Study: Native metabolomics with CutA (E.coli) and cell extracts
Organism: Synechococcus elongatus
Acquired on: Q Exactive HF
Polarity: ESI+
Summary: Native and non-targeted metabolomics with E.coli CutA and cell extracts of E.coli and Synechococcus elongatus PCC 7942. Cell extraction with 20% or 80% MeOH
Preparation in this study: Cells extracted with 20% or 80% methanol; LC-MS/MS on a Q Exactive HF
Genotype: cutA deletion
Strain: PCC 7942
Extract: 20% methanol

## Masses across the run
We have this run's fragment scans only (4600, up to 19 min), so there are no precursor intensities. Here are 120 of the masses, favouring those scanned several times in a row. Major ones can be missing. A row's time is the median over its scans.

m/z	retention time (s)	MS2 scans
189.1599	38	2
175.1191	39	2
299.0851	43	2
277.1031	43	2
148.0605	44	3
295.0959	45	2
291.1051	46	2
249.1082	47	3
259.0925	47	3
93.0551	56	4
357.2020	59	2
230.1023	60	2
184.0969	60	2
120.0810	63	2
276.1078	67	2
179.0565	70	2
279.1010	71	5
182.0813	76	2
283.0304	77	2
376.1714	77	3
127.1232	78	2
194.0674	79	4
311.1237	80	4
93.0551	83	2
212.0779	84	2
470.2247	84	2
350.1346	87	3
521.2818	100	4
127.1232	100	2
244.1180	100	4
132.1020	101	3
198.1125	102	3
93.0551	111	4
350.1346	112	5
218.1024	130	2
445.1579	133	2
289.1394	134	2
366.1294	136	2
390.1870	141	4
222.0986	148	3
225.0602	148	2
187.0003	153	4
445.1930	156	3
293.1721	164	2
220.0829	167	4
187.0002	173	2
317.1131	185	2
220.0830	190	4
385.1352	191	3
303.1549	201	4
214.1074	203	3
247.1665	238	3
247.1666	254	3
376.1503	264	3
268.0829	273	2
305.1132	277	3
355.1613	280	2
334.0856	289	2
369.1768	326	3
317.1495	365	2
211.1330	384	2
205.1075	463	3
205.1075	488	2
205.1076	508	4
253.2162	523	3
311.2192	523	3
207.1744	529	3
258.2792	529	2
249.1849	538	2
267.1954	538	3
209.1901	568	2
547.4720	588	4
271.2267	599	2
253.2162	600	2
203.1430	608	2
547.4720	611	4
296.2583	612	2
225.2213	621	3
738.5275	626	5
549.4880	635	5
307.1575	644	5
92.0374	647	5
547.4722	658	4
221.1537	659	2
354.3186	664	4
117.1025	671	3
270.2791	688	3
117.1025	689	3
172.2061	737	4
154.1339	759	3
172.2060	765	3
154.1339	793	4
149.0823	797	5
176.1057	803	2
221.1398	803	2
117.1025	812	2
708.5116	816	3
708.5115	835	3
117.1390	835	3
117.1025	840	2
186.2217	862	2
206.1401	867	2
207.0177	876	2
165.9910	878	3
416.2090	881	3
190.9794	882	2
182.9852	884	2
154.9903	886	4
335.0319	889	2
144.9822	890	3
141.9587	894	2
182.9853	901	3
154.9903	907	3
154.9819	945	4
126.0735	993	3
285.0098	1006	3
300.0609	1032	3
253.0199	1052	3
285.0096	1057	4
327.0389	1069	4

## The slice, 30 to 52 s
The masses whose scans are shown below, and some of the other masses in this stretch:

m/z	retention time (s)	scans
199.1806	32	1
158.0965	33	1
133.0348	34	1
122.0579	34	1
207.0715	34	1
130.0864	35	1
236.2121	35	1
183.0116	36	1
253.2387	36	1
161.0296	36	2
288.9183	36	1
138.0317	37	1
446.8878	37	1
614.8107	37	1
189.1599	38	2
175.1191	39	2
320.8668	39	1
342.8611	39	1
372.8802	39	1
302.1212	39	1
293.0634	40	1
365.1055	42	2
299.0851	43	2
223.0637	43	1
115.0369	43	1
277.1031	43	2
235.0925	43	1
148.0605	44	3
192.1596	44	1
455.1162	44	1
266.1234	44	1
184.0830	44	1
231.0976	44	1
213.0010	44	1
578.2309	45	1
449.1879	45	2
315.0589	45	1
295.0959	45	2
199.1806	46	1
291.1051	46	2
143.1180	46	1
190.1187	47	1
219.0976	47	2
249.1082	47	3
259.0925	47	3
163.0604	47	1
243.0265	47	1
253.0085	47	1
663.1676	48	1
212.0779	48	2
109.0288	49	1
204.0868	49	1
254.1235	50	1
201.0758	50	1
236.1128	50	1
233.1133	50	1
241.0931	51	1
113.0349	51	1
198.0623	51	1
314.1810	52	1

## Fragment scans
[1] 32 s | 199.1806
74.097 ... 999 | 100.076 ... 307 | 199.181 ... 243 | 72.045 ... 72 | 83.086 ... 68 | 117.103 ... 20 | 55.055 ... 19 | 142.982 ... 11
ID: Ion C11H23N2O+, likely [M+H]+ of C11H22N2O; structure open. (p = 0.96).
Possible structures for C11H22N2O [M+H]+ (probability):
3-cyclohexyl-1,1-diethylurea, CCN(CC)C(=O)NC1CCCCC1 20%
something else 80%
Peak assignments:
72.045 C3H6NO+
74.097 C4H12N+
83.086 C6H11+
100.076 C5H10NO+ (loss of C6H13N)
199.181 C11H23N2O+ (precursor)

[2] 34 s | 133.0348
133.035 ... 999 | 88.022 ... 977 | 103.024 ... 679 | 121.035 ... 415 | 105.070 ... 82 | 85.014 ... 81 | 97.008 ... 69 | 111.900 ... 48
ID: Mass differences fit CH2O to 103.024.

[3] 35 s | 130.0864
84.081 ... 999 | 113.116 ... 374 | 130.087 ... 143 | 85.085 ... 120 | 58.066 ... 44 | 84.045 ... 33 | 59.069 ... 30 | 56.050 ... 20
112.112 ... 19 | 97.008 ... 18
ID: Composition C6H12NO2+; not identified further. May be an in-source fragment. (p = 1.00).
Peak assignments:
58.066 C3H8N+ (loss of C3H4O2)
84.081 C5H10N+ (loss of CH2O2)
130.087 C6H12NO2+ (precursor)

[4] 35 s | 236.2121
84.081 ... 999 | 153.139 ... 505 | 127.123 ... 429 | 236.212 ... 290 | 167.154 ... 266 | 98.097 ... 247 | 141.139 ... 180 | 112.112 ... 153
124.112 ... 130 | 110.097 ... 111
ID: Composition C14H26N3+; not identified further. (p = 1.00).
Peak assignments:
84.081 C5H10N+
98.097 C6H12N+
110.097 C7H12N+
112.112 C7H14N+
124.112 C8H14N+
127.123 C7H15N2+
141.139 C8H17N2+ (loss of C6H9N)
153.139 C9H17N2+ (loss of C5H9N)
167.154 C10H19N2+ (loss of C4H7N)
236.212 C14H26N3+ (precursor)

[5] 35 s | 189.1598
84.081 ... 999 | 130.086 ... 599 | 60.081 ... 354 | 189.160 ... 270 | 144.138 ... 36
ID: Composition C9H21N2O2+; not identified further. (p = 1.00).
Peak assignments:
60.081 C3H10N+
84.081 C5H10N+
130.086 C6H12NO2+ (loss of C3H9N)
189.160 C9H21N2O2+ (precursor)

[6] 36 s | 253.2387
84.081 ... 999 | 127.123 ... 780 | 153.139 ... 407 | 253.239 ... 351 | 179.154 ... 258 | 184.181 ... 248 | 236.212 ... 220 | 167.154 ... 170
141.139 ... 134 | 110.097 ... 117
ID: Composition C14H29N4+; not identified further. (p = 1.00).
Peak assignments:
84.081 C5H10N+
110.097 C7H12N+
127.123 C7H15N2+
141.139 C8H17N2+
153.139 C9H17N2+
167.154 C10H19N2+ (loss of C4H10N2)
179.154 C11H19N2+ (loss of C3H10N2)
184.181 C10H22N3+ (loss of C4H7N)
236.212 C14H26N3+ (loss of NH3)
253.239 C14H29N4+ (precursor)

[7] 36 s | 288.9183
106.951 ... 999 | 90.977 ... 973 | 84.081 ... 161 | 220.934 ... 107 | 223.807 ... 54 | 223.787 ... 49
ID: Reads as inorganic or metal-containing ion. (p = 0.80)

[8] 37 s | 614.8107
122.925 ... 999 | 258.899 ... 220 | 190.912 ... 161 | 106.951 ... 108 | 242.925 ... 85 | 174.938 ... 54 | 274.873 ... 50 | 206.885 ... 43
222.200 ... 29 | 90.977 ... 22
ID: Reads as inorganic or metal-containing ion. (p = 0.80)

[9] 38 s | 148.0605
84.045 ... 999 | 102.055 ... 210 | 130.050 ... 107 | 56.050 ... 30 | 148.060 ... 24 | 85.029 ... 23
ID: [M+H]+ of glutamic acid (C5H9NO4); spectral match. NC(CCC(=O)O)C(=O)O.
Peak assignments:
56.050 C3H6N+ (loss of C2H4O4)
84.045 C4H6NO+ (loss of CH2O2 + H2O)
85.029 C4H5O2+ (loss of CH5NO2)
102.055 C4H8NO2+ (loss of CH2O2)
130.050 C5H8NO3+ (loss of H2O)
148.060 C5H10NO4+ (precursor)

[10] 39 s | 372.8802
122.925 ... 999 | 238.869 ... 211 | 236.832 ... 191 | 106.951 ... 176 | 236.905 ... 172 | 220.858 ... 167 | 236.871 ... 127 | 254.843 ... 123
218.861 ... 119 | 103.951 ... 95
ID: Reads as inorganic or metal-containing ion. (p = 0.80)

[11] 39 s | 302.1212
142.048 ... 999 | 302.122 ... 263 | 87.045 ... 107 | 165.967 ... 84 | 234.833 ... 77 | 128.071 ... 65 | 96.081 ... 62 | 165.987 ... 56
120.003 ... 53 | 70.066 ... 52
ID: Candidate ion formulas, none certain: C11H21NNaO7+, score 0.12. Fragments with one fitting formula: 128.071 C6H10NO2+, 96.081 C6H10N+, 70.066 C4H8N+.

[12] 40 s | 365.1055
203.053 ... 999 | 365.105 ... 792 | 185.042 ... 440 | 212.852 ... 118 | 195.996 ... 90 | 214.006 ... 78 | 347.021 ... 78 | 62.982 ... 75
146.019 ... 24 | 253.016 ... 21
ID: Ion C12H22NaO11+, likely [M+Na]+ of C12H22O11; structure open. (p = 0.82).
Peak assignments:
185.042 C6H10NaO5+
203.053 C6H12NaO6+
365.105 C12H22NaO11+ (precursor)

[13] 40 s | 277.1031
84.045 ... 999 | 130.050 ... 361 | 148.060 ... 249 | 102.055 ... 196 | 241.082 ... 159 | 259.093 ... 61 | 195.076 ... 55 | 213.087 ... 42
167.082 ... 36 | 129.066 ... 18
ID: .gamma.-Glutamyl-L-glutamic Acid, NC(CCC(=O)NC(CCC(=O)O)C(=O)O)C(=O)O or a close isomer (C10H16N2O7, [M+H]+). (p = 0.93). Class: Carboxylic acids and derivatives.
Possible structures for C10H16N2O7 [M+H]+ (probability):
.gamma.-Glutamyl-L-glutamic Acid, NC(CCC(=O)NC(CCC(=O)O)C(=O)O)C(=O)O 40%
Glu-glu, NC(CCC(=O)O)C(=O)NC(CCC(=O)O)C(=O)O 5%
something else 55%
Peak assignments:
84.045 C4H6NO+
102.055 C4H8NO2+
130.050 C5H8NO3+
148.060 C5H10NO4+
195.076 C9H11N2O3+
213.087 C9H13N2O4+ (loss of CH2O2 + H2O)
241.082 C10H13N2O5+ (loss of 2 H2O)
259.093 C10H15N2O6+ (loss of H2O)

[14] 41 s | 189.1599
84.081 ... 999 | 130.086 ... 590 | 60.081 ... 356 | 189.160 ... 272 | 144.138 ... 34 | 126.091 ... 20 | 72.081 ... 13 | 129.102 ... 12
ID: Composition C9H21N2O2+; not identified further. (p = 1.00).
Peak assignments:
60.081 C3H10N+
84.081 C5H10N+
130.086 C6H12NO2+ (loss of C3H9N)
189.160 C9H21N2O2+ (precursor)

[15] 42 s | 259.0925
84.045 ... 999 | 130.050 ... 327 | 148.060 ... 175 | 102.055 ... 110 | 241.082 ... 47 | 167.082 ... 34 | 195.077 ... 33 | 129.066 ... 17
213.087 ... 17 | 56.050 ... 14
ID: Appears at about the same time as scan 13, and together they fit one molecule, C10H16N2O7, as [M+H]+ there and [M+H-H2O]+ here. From this scan alone: [M+H-H2O]+ of C10H16N2O7; a weak lead is Glu-glu, NC(CCC(=O)O)C(=O)NC(CCC(=O)O)C(=O)O or something close to it. (p = 0.54).
Peak assignments:
84.045 C4H6NO+
102.055 C4H8NO2+
130.050 C5H8NO3+
148.060 C5H10NO4+
241.082 C10H13N2O5+ (loss of H2O)

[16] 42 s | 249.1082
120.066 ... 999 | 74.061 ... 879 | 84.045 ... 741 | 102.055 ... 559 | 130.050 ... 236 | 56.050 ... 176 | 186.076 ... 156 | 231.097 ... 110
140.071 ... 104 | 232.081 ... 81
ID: [M+H]+ of C9H16N2O6, probably gamma-glutamylthreonine, CC(O)C(NC(=O)CCC(N)C(=O)O)C(=O)O. (p = 0.77).
Possible structures for C9H16N2O6 [M+H]+ (probability):
gamma-glutamylthreonine, CC(O)C(NC(=O)CCC(N)C(=O)O)C(=O)O 77%
something else 23%
Peak assignments:
56.050 C3H6N+
74.061 C3H8NO+
84.045 C4H6NO+
102.055 C4H8NO2+ (piece *CCC(N)C(=O)O)
120.066 C4H10NO3+ (piece *NC(C(=O)O)C(C)O)
130.050 C5H8NO3+ (piece *C(=O)CCC(N)C(=O)O)
140.071 C7H10NO2+
186.076 C8H12NO4+ (loss of CH5NO2)
231.097 C9H15N2O5+ (loss of H2O)
232.081 C9H14NO6+ (loss of NH3)

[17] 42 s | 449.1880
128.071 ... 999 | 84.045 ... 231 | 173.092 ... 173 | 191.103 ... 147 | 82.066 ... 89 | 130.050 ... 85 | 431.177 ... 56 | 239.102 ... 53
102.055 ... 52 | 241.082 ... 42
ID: Ion C17H29N4O10+, likely [M+H]+ of C17H28N4O10; structure open. (p = 1.00).
Possible structures for C17H28N4O10 [M+H]+ (probability):
NC(CCCC(NC(=O)CCC(NC(=O)C(N)CCC(=O)O)C(=O)O)C(=O)O)C(=O)O (in silico) 11%
NC(CCCC(NC(=O)CCC(NC(=O)CCC(N)C(=O)O)C(=O)O)C(=O)O)C(=O)O (in silico) 7%
something else 82%
Peak assignments:
82.066 C5H8N+
84.045 C4H6NO+
102.055 C4H8NO2+
128.071 C6H10NO2+
130.050 C5H8NO3+
173.092 C7H13N2O3+
191.103 C7H15N2O4+
239.102 C11H15N2O4+
241.082 C10H13N2O5+
431.177 C17H27N4O9+ (loss of H2O)

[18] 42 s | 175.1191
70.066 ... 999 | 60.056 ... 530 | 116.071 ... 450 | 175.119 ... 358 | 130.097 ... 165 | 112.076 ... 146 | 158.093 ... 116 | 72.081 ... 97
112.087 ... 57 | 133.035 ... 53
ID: [M+H]+ of C6H14N4O2; best candidate, uncertain: Arginine, NC(N)=NCCCC(N)C(=O)O. (p = 0.68).
Possible structures for C6H14N4O2 [M+H]+ (probability):
Arginine, NC(N)=NCCCC(N)C(=O)O 68%
something else 32%
Peak assignments:
70.066 C4H8N+
72.081 C4H10N+
112.087 C5H10N3+ (loss of CH5NO2)
116.071 C5H10NO2+ (loss of CH5N3)
130.097 C5H12N3O+ (loss of CH3NO)
158.093 C6H12N3O2+ (loss of NH3)
175.119 C6H15N4O2+ (precursor)

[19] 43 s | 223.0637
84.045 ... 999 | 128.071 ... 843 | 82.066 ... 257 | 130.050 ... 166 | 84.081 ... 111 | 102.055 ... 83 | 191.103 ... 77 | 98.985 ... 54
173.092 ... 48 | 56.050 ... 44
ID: Fragments with one fitting formula: 84.081 C5H10N+, 84.045 C4H6NO+, 82.066 C5H8N+. Possible markers: 84.045 (glutamate or glutamine fragment).

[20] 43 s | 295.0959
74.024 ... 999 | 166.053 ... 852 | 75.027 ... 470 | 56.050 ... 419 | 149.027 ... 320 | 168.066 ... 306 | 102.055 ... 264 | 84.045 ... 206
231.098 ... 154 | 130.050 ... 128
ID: Ion C10H19N2O6S+, likely [M+H]+ of C10H18N2O6S; structure open. (p = 1.00).
Possible structures for C10H18N2O6S [M+H]+ (probability):
gamma-Glutamyl-methionine sulfoxide, C[S+]([O-])CCC(NC(=O)CCC(N)C(=O)O)C(=O)O 54%
C[S+]([O-])CCC(NC(=O)C(N)CCC(=O)O)C(=O)O 4%
something else 42%
Peak assignments:
56.050 C3H6N+
74.024 C2H4NO2+
84.045 C4H6NO+
102.055 C4H8NO2+
130.050 C5H8NO3+
149.027 C5H9O3S+
166.053 C5H12NO3S+
168.066 C8H10NO3+
231.098 C9H15N2O5+ (loss of CH4OS)

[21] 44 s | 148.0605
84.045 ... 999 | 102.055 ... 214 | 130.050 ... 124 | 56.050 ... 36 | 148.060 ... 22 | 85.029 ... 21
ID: [M+H]+, C5H9NO4, NC(CCC(=O)O)C(=O)O, glutamic acid [level 2].
Peak assignments:
56.050 C3H6N+ (loss of C2H4O4)
84.045 C4H6NO+ (loss of CH2O2 + H2O)
85.029 C4H5O2+ (loss of CH5NO2)
102.055 C4H8NO2+ (loss of CH2O2)
130.050 C5H8NO3+ (loss of H2O)
148.060 C5H10NO4+ (precursor)

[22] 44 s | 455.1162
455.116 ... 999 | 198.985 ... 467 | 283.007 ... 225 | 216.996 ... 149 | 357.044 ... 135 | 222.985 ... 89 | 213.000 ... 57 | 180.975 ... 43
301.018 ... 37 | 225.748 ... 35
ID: Candidate ion formulas, none certain: C18H24NaO12+, score 0.80; C24H23O7S+, score 0.20. If right, neutral C18H24O12, [M+Na]+. If C18H24NaO12+: assigned product ions: 357.044 C12H14NaO11+, 301.018 C9H10NaO10+, 283.007 C9H8NaO9+, 222.985 C7H4NaO7+, 216.996 C5H6NaO8+, 213.000 C6H6NaO7+, 198.985 C5H4NaO7+.

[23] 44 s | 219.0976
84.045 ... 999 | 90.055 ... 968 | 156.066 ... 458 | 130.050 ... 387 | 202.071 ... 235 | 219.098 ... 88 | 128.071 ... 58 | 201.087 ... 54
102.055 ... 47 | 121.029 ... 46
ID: Ion C8H15N2O5+, likely [M+H]+ of C8H14N2O5; structure open. (p = 1.00). Class: Carboxylic acids and derivatives.
Possible structures for C8H14N2O5 [M+H]+ (probability):
CC(NC(=O)CCC(N)C(=O)O)C(=O)O 44%
something else 56%
Peak assignments:
84.045 C4H6NO+
90.055 C3H8NO2+
102.055 C4H8NO2+
121.029 C7H5O2+
128.071 C6H10NO2+ (loss of C2H5NO3)
130.050 C5H8NO3+ (loss of C3H7NO2)
156.066 C7H10NO3+ (loss of CH5NO2)
201.087 C8H13N2O4+ (loss of H2O)
202.071 C8H12NO5+ (loss of NH3)
219.098 C8H15N2O5+ (precursor)

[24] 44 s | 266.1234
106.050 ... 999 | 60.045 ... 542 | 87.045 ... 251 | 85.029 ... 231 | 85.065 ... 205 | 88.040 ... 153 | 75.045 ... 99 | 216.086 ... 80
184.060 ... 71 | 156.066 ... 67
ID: Composition C10H20NO7+; not identified further. May be an in-source fragment. (p = 0.98).
Peak assignments:
60.045 C2H6NO+
75.045 C3H7O2+
85.029 C4H5O2+
85.065 C5H9O+
87.045 C4H7O2+
88.040 C3H6NO2+
106.050 C3H8NO3+
156.066 C7H10NO3+
184.060 C8H10NO4+
216.086 C9H14NO5+

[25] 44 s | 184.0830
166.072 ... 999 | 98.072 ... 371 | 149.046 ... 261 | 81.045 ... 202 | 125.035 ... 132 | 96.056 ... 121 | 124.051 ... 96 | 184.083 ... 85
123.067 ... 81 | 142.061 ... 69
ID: Ion C6H10N5O2+, likely [M+H]+ of C6H9N5O2; structure open. (p = 0.94).
Possible structures for C6H9N5O2 [M+H]+ (probability):
2-amino-6-hydroxy-5,6,7,8-tetrahydro-3H-pteridin-4-one, Nc1nc2c(c(=O)[nH]1)NC(O)CN2 14%
Nc1nc2c(c(=O)[nH]1)NCC(O)N2 (in silico) 7%
something else 79%
Peak assignments:
81.045 C4H5N2+
96.056 C4H6N3+ (loss of C2H4N2O2)
98.072 C4H8N3+ (loss of C2H2N2O2)
123.067 C5H7N4+ (loss of CH3NO2)
124.051 C5H6N3O+ (loss of CH4N2O)
125.035 C5H5N2O2+ (loss of CH5N3)
142.061 C5H8N3O2+ (loss of CH2N2)
149.046 C6H5N4O+ (loss of H2O + NH3)
166.072 C6H8N5O+ (loss of H2O)
184.083 C6H10N5O2+ (precursor)

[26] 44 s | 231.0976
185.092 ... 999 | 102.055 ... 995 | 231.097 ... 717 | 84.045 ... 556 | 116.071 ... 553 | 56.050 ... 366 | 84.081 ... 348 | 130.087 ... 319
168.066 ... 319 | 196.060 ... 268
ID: Appears at about the same time as scan 16, and the two masses fit one molecule, C9H16N2O6, as [M+H]+ there and [M+H-H2O]+ here. So this ion is probably C9H15N2O5+.
Peak assignments:
56.050 C3H6N+
84.045 C4H6NO+
84.081 C5H10N+
102.055 C4H8NO2+
116.071 C5H10NO2+
130.087 C6H12NO2+
168.066 C8H10NO3+ (loss of CH5NO2)
185.092 C8H13N2O3+ (loss of CH2O2)
196.060 C9H10NO4+ (loss of H2O + NH3)
231.097 C9H15N2O5+ (precursor)

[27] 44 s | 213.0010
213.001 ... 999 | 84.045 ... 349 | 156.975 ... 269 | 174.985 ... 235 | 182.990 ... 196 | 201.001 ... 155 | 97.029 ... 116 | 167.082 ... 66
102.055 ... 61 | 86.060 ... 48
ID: Mass differences fit CH2O to 182.990.

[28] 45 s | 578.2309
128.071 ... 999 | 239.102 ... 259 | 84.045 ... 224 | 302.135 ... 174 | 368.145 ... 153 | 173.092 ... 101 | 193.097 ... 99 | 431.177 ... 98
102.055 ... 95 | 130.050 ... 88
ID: Ion C22H36N5O13+, likely [M+H]+ of C22H35N5O13; structure open. (p = 0.97).
Possible structures for C22H35N5O13 [M+H]+ (probability):
NC(CCC(=O)NC(CCCC(NC(=O)CCC(NC(=O)CCC(N)C(=O)O)C(=O)O)C(=O)O)C(=O)O)C(=O)O (in silico) 11%
NC(CCCC(NC(=O)CCC(NC(=O)CCC(NC(=O)CCC(N)C(=O)O)C(=O)O)C(=O)O)C(=O)O)C(=O)O (in silico) 5%
something else 84%
Peak assignments:
84.045 C4H6NO+
102.055 C4H8NO2+
128.071 C6H10NO2+
130.050 C5H8NO3+
173.092 C7H13N2O3+
193.097 C10H13N2O2+
239.102 C11H15N2O4+
302.135 C12H20N3O6+
368.145 C16H22N3O7+
431.177 C16H31O13+

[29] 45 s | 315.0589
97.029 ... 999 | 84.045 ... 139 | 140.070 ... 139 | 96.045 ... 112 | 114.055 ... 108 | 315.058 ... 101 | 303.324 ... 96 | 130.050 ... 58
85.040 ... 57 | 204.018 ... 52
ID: Elutes with scan 13, and together they fit one molecule, C10H16N2O7, as [M+H]+ there and [M+K]+ here. [M+K]+ of C10H16N2O7, probably .gamma.-Glutamyl-L-glutamic Acid, NC(CCC(=O)NC(CCC(=O)O)C(=O)O)C(=O)O. Another ion of the same compound would help confirm this. (p = 0.76).
Peak assignments:
84.045 C4H6NO+
85.040 C3H5N2O+
96.045 C5H6NO+
97.029 C5H5O2+
114.055 C5H8NO2+
130.050 C5H8NO3+ (piece *C(=O)CCC(N)C(=O)O)
140.070 C7H10NO2+
315.058 C10H16KN2O7+ (precursor)

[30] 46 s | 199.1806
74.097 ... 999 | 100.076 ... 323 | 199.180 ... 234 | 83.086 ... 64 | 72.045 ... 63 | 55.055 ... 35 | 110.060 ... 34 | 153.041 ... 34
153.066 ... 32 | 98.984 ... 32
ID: Ion C11H23N2O+, likely [M+H]+ of C11H22N2O; structure open. (p = 0.94).
Possible structures for C11H22N2O [M+H]+ (probability):
3-cyclohexyl-1,1-diethylurea, CCN(CC)C(=O)NC1CCCCC1 20%
something else 80%
Peak assignments:
72.045 C3H6NO+
74.097 C4H12N+
83.086 C6H11+
100.076 C5H10NO+ (loss of C6H13N)
199.180 C11H23N2O+ (precursor)

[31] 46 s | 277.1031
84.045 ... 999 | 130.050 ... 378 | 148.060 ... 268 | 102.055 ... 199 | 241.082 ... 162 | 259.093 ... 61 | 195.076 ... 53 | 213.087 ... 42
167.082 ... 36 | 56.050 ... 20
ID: .gamma.-Glutamyl-L-glutamic Acid, NC(CCC(=O)NC(CCC(=O)O)C(=O)O)C(=O)O or a close isomer (C10H16N2O7, [M+H]+). (p = 0.93).
Possible structures for C10H16N2O7 [M+H]+ (probability):
.gamma.-Glutamyl-L-glutamic Acid, NC(CCC(=O)NC(CCC(=O)O)C(=O)O)C(=O)O 40%
Glu-glu, NC(CCC(=O)O)C(=O)NC(CCC(=O)O)C(=O)O 5%
something else 55%
Peak assignments:
84.045 C4H6NO+
102.055 C4H8NO2+
130.050 C5H8NO3+
148.060 C5H10NO4+
195.076 C9H11N2O3+
213.087 C9H13N2O4+ (loss of CH2O2 + H2O)
241.082 C10H13N2O5+ (loss of 2 H2O)
259.093 C10H15N2O6+ (loss of H2O)

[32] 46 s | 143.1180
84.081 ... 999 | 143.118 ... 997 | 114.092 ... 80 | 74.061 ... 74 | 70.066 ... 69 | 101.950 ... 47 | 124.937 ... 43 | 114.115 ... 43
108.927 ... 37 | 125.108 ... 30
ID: Composition C7H15N2O+; not identified further. (p = 0.98).
Peak assignments:
70.066 C4H8N+ (loss of C3H7NO)
74.061 C3H8NO+ (loss of C4H7N)
84.081 C5H10N+ (loss of C2H5NO)
114.092 C6H12NO+ (loss of CH3N)
143.118 C7H15N2O+ (precursor)

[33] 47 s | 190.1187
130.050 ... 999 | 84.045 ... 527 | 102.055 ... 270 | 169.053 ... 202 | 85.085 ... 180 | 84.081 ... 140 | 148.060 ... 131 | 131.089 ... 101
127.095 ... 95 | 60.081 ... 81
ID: Ion C7H16N3O3+, likely [M+H]+ of C7H15N3O3; structure open. (p = 0.94).
Peak assignments:
60.081 C3H10N+
84.045 C4H6NO+
84.081 C5H10N+
102.055 C4H8NO2+ (loss of C3H8N2O)
130.050 C5H8NO3+ (loss of C2H8N2)

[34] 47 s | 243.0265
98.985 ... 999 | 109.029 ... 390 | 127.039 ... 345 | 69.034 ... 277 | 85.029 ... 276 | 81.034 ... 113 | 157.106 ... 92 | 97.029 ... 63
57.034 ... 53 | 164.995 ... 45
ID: Composition C6H12O8P+; not identified further. (p = 1.00).
Peak assignments:
57.034 C3H5O+
69.034 C4H5O+
81.034 C5H5O+
85.029 C4H5O2+
97.029 C5H5O2+
98.985 H4O4P+
109.029 C6H5O2+
127.039 C6H7O3+
164.995 C4H6O5P+ (loss of C2H6O3)

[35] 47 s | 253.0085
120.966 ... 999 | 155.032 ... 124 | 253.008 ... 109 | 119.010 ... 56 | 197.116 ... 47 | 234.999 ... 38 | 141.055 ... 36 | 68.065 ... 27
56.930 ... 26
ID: Ion C5H11NaO8P+, likely [M+Na]+ of C5H11O8P; structure open. Some main peaks are unassigned, so the spectrum may be mixed.

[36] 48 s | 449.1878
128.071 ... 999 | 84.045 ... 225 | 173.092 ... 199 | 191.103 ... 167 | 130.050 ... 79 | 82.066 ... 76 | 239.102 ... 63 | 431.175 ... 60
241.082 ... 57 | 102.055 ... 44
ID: Ion C17H29N4O10+, likely [M+H]+ of C17H28N4O10; structure open. (p = 1.00). Class: Carboxylic acids and derivatives.
Possible structures for C17H28N4O10 [M+H]+ (probability):
NC(CCCC(NC(=O)CCC(NC(=O)C(N)CCC(=O)O)C(=O)O)C(=O)O)C(=O)O (in silico) 11%
NC(CCCC(NC(=O)CCC(NC(=O)CCC(N)C(=O)O)C(=O)O)C(=O)O)C(=O)O (in silico) 7%
something else 82%
Peak assignments:
82.066 C5H8N+
84.045 C4H6NO+
102.055 C4H8NO2+
128.071 C6H10NO2+
130.050 C5H8NO3+
173.092 C7H13N2O3+
191.103 C7H15N2O4+
241.082 C10H13N2O5+

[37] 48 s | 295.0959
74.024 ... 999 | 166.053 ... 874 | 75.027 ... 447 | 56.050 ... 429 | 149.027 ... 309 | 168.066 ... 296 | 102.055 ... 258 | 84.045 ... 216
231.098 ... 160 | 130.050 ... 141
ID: Ion C10H19N2O6S+, likely [M+H]+ of C10H18N2O6S; structure open. (p = 1.00).
Possible structures for C10H18N2O6S [M+H]+ (probability):
gamma-Glutamyl-methionine sulfoxide, C[S+]([O-])CCC(NC(=O)CCC(N)C(=O)O)C(=O)O 54%
C[S+]([O-])CCC(NC(=O)C(N)CCC(=O)O)C(=O)O 4%
something else 42%
Peak assignments:
56.050 C3H6N+
74.024 C2H4NO2+
84.045 C4H6NO+
102.055 C4H8NO2+
130.050 C5H8NO3+
149.027 C5H9O3S+
166.053 C5H12NO3S+
168.066 C8H10NO3+
231.098 C9H15N2O5+ (loss of CH4OS)

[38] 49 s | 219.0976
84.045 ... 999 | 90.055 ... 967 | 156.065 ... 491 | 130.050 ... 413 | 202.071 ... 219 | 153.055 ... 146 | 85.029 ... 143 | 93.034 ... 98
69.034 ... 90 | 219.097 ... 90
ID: Ion C8H15N2O5+, likely [M+H]+ of C8H14N2O5; structure open. (p = 0.96). Class: Carboxylic acids and derivatives.
Possible structures for C8H14N2O5 [M+H]+ (probability):
CC(NC(=O)CCC(N)C(=O)O)C(=O)O 43%
something else 57%
Peak assignments:
69.034 C4H5O+
84.045 C4H6NO+
85.029 C4H5O2+
90.055 C3H8NO2+
93.034 C6H5O+
130.050 C5H8NO3+ (loss of C3H7NO2)
156.065 C7H10NO3+ (loss of CH5NO2)
202.071 C8H12NO5+ (loss of NH3)
219.097 C8H15N2O5+ (precursor)

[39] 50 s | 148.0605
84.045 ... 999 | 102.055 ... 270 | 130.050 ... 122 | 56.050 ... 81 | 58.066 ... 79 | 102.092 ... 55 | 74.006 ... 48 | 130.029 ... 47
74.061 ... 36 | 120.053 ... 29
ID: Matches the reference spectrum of glutamic acid. Formula C5H9NO4, ion [M+H]+, structure NC(CCC(=O)O)C(=O)O.
Peak assignments:
56.050 C3H6N+ (loss of C2H4O4)
84.045 C4H6NO+ (loss of CH2O2 + H2O)
102.055 C4H8NO2+ (loss of CH2O2)
130.050 C5H8NO3+ (loss of H2O)

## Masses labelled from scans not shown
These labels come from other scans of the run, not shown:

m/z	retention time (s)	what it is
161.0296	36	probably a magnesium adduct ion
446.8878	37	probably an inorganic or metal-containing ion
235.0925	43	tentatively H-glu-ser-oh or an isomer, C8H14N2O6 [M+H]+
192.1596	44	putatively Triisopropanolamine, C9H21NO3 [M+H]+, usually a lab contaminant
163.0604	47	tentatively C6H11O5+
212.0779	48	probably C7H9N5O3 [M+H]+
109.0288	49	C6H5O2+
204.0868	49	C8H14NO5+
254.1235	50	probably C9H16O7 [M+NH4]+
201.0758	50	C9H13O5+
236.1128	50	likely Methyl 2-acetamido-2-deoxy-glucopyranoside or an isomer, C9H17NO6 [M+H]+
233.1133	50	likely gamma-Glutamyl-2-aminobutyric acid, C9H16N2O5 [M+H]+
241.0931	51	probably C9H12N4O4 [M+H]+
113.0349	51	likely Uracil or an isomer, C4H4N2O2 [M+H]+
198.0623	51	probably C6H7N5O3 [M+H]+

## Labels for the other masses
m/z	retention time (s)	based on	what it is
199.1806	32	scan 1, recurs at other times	probably C11H22N2O [M+H]+ (perhaps background, or a peak's tail)
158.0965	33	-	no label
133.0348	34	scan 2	no label
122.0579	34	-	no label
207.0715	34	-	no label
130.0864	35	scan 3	C6H12NO2+
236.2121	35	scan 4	C14H26N3+
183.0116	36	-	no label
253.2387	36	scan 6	C14H29N4+
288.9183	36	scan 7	probably an inorganic or metal-containing ion
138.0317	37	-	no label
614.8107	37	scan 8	probably an inorganic or metal-containing ion
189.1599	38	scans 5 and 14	C9H21N2O2+
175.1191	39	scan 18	tentatively Arginine, C6H14N4O2 [M+H]+
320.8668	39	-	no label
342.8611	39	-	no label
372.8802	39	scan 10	probably an inorganic or metal-containing ion
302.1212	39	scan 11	no label
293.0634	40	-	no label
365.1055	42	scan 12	probably C12H22O11 [M+Na]+
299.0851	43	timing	probably [M+Na]+ of the molecule that gives 277.1031 (.gamma.-Glutamyl-L-glutamic Acid or an isomer)
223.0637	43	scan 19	no label
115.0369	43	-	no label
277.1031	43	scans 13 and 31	.gamma.-Glutamyl-L-glutamic Acid or an isomer, C10H16N2O7 [M+H]+
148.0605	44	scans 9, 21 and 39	putatively glutamic acid, C5H9NO4 [M+H]+
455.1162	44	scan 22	no label
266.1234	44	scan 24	C10H20NO7+
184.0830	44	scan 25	probably C6H9N5O2 [M+H]+
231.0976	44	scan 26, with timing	probably [M+H-H2O]+ of the molecule that gives 249.1082 (likely gamma-glutamylthreonine)
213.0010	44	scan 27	no label
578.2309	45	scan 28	probably C22H35N5O13 [M+H]+
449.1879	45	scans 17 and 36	probably C17H28N4O10 [M+H]+
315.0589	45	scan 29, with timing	probably [M+K]+ of the molecule that gives 277.1031 (.gamma.-Glutamyl-L-glutamic Acid or an isomer)
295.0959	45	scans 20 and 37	probably C10H18N2O6S [M+H]+
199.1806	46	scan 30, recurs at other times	probably C11H22N2O [M+H]+ (perhaps background, or a peak's tail)
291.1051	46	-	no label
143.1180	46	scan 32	C7H15N2O+
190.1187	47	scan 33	probably C7H15N3O3 [M+H]+
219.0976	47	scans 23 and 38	probably C8H14N2O5 [M+H]+
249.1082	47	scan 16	likely gamma-glutamylthreonine, C9H16N2O6 [M+H]+
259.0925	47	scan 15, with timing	tentatively Glu-glu or an isomer, C10H16N2O7 [M+H-H2O]+, though it may just be [M+H-H2O]+ of the molecule that gives 277.1031 (.gamma.-Glutamyl-L-glutamic Acid or an isomer)
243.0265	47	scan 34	C6H12O8P+
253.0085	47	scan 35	probably C5H11O8P [M+Na]+ (the spectrum may be mixed)
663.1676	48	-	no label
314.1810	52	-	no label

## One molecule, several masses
- At 43 s, 3 masses probably come from one molecule, .gamma.-Glutamyl-L-glutamic Acid or an isomer (C10H16N2O7): 277.1031 [M+H]+, 299.0851 [M+Na]+ and 315.0589 [M+K]+.
- At 47 s, 2 masses probably come from one molecule, likely gamma-glutamylthreonine (C9H16N2O6): 249.1082 [M+H]+ and 231.0976 [M+H-H2O]+.